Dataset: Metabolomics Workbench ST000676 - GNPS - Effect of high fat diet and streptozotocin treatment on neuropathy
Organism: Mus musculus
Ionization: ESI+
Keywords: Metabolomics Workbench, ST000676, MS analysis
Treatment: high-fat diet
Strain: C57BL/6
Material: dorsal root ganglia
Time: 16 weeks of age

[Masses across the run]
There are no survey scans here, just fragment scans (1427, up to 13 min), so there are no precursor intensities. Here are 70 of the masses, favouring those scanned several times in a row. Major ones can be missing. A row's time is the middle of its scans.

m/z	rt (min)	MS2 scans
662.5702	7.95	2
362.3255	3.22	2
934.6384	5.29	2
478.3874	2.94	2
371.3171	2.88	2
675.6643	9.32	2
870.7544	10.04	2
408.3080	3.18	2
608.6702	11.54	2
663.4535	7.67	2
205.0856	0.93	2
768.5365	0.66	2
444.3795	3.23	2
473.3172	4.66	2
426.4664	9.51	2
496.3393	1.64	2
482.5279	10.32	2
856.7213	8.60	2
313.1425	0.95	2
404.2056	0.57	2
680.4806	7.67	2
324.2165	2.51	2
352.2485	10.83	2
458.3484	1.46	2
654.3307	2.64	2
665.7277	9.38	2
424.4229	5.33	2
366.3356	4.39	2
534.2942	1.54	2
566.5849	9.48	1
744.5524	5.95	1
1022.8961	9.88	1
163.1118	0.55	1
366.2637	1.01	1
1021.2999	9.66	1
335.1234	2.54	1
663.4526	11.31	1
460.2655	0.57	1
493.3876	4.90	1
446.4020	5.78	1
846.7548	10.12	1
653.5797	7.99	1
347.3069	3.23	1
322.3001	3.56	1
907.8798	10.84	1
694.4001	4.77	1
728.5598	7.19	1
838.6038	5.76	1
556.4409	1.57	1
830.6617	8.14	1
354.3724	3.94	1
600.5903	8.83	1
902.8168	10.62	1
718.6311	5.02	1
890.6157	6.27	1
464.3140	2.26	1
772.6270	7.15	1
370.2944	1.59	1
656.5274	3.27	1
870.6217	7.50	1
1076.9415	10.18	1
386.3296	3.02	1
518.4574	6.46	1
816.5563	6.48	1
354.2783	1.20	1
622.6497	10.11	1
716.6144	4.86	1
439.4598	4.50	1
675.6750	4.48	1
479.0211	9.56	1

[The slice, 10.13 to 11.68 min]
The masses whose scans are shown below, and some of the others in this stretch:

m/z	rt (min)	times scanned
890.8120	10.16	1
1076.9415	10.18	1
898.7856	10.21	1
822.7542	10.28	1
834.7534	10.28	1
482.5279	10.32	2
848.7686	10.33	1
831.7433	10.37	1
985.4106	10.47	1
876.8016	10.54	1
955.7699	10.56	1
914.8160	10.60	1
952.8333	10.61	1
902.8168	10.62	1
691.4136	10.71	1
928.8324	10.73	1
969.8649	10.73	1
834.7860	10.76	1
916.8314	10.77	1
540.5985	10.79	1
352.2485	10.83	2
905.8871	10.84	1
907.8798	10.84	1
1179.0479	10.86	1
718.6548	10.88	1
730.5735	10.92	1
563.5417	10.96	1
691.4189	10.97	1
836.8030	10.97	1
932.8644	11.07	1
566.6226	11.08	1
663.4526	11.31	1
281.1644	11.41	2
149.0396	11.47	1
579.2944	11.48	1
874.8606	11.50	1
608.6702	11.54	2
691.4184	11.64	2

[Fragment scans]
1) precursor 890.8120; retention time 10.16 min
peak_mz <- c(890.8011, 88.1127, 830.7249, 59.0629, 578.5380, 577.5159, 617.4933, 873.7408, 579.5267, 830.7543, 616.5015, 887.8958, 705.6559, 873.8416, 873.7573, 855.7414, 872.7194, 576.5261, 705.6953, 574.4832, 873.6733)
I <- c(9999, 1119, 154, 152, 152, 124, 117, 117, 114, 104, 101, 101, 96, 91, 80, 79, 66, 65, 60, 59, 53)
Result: Composition C56H108NO6+; not identified further. Estimated probability 0.93. Class: Glycerolipids. This scan alone may not settle the call.

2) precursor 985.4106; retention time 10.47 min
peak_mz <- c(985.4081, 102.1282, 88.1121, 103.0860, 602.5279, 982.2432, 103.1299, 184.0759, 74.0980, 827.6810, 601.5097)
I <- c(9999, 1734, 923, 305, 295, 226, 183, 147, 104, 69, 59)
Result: Small ions: 103.0860 C4H11N2O+, 102.1282 C6H16N+, 88.1121 C5H14N+.

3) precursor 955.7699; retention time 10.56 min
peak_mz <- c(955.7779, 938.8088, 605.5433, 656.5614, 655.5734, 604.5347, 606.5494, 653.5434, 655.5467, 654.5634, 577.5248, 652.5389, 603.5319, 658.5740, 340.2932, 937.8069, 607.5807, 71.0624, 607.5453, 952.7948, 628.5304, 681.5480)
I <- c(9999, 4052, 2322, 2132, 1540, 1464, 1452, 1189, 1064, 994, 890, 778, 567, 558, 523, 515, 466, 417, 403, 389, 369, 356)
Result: Composition C61H104NaO6+; not identified further. This ion alone may not settle the call.

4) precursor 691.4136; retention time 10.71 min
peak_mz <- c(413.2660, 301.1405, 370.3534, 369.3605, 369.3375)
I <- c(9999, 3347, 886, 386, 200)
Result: Best ion formula, uncertain: C40H60NaO8+. Estimated probability 0.68.
Annotated peaks:
  301.1405 C16H22NaO4+
  413.2660 C24H38NaO4+

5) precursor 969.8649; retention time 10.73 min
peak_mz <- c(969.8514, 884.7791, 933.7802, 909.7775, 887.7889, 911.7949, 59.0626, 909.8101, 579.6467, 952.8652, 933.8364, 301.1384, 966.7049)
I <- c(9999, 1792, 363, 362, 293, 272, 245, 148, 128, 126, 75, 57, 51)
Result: Best ion formula, uncertain: C61H113N2O6+. This ion alone may not settle the call. Estimated probability 0.80.
Annotated peaks:
  579.6467 C40H83O+
  887.7889 C60H103O4+
  909.7775 C58H103NO6+•
  911.7949 C58H105NO6+•
  933.8364 C61H109N2O4+ (2 H2O lost)
  969.8514 C61H113N2O6+ precursor

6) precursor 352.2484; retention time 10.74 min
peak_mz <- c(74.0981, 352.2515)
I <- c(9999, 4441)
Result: Composition C20H34NO4+; not identified further. This scan alone may not settle the call.

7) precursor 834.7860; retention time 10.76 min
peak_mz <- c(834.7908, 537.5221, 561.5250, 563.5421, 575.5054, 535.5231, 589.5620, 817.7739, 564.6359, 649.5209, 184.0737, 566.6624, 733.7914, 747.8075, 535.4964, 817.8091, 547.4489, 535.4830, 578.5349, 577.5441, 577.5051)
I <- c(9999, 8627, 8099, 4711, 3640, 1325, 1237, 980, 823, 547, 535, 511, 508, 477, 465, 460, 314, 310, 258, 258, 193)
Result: Best ion formula, uncertain: C53H104NO5+.
Annotated peaks:
  537.5221 C35H69O3+
  561.5250 C37H69O3+
  563.5421 C37H71O3+
  834.7908 C53H104NO5+ precursor

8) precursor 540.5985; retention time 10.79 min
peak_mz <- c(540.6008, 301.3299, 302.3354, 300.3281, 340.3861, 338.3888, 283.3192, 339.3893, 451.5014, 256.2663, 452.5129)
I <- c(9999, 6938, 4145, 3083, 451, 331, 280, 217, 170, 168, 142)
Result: Best ion formula, uncertain: C36H76NO+. What was isolated is the M+2 isotope of that ion.

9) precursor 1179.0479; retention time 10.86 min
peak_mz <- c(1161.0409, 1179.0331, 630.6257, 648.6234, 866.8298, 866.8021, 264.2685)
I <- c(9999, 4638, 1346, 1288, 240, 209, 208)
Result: Ion C72H140NO10+, likely [M+H]+ of C72H139NO10; structure open. Estimated probability 0.96. Class: Sphingolipids.
Annotated peaks:
  1161.0409 C72H138NO9+ (H2O lost)
Candidates for C72H139NO10 [M+H]+, with the chance of each:
  25% CCCCCCCCCCCCCC=CC(O)C(COC1OC(CO)C(O)C(O)C1OC(=O)CCCCCCCCCCCCCCCCCCCCCCC)NC(=O)C(O)CCCCCCCCCCCCCCCCCCCCCC
  75% not listed

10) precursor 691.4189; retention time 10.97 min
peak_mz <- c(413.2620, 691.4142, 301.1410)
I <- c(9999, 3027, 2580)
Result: Best ion formula, uncertain: C40H60NaO8+. This scan alone may not settle the call. Some main peaks are unassigned, so the spectrum may be mixed.

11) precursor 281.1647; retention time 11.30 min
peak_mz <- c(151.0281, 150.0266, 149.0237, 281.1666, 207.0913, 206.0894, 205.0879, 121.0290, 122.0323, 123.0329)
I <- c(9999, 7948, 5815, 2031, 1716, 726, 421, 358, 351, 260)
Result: Best ion formula, uncertain: C16H23O4+. What was isolated is the M+2 isotope of that ion.

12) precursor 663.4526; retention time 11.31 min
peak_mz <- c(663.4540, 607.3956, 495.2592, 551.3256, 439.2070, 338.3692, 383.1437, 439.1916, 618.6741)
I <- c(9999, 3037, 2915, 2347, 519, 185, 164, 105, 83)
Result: Composition C42H64O4P+; not identified further. This scan alone may not settle the call.

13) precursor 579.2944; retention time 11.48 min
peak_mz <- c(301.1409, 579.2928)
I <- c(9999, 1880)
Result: Composition C32H44NaO8+; not identified further. This scan alone may not settle the call. Estimated probability 0.94.
Annotated peaks:
  301.1409 C16H22NaO4+
  579.2928 C32H44NaO8+ precursor

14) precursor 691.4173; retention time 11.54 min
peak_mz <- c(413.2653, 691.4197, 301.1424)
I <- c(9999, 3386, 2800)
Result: Best ion formula, uncertain: C40H60NaO8+. Estimated probability 0.84.
Annotated peaks:
  413.2653 C24H38NaO4+
  691.4197 C40H60NaO8+ precursor

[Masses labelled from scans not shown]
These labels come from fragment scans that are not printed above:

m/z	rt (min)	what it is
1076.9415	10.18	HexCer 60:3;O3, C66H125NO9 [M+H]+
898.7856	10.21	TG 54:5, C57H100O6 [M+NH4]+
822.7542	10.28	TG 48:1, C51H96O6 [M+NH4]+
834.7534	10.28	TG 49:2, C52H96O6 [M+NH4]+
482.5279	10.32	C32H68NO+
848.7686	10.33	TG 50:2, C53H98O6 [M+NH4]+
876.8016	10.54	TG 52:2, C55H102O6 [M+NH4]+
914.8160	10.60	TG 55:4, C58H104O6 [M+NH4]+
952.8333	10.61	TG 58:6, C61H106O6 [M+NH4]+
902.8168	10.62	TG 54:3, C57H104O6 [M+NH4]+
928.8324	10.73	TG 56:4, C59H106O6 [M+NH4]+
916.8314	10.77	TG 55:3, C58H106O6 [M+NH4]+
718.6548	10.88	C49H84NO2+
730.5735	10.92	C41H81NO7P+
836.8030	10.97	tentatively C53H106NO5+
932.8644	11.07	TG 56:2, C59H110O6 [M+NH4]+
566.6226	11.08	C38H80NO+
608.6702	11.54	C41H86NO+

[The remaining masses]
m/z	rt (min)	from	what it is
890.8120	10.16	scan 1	probably C56H108NO6+
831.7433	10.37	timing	probably [M+H]+ of the molecule that gives 848.7686 (TG 50:2)
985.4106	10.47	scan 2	no label
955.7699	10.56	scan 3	probably C61H104NaO6+
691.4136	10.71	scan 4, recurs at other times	tentatively C40H60NaO8+ (perhaps background, or a peak's tail)
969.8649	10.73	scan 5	tentatively C61H113N2O6+
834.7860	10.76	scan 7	tentatively C53H104NO5+
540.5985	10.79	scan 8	perhaps an isotope peak of C36H76NO+
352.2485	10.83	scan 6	probably C20H34NO4+
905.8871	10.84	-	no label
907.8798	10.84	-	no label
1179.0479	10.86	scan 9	probably C72H139NO10 [M+H]+
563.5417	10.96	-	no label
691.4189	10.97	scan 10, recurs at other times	tentatively C40H60NaO8+ (the spectrum may be mixed) (perhaps background, or a peak's tail)
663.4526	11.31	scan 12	probably C42H64O4P+
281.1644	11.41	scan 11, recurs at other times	perhaps an isotope peak of C16H23O4+ (perhaps background, or a peak's tail)
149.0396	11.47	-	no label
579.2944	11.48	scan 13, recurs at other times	probably C32H44NaO8+ (perhaps background, or a peak's tail)
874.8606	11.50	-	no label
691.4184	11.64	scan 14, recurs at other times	tentatively C40H60NaO8+ (perhaps background, or a peak's tail)

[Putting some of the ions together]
- At 10.33 min, 2 masses probably come from one molecule, TG 50:2 (C53H98O6): 848.7686 [M+NH4]+ and 831.7433 [M+H]+.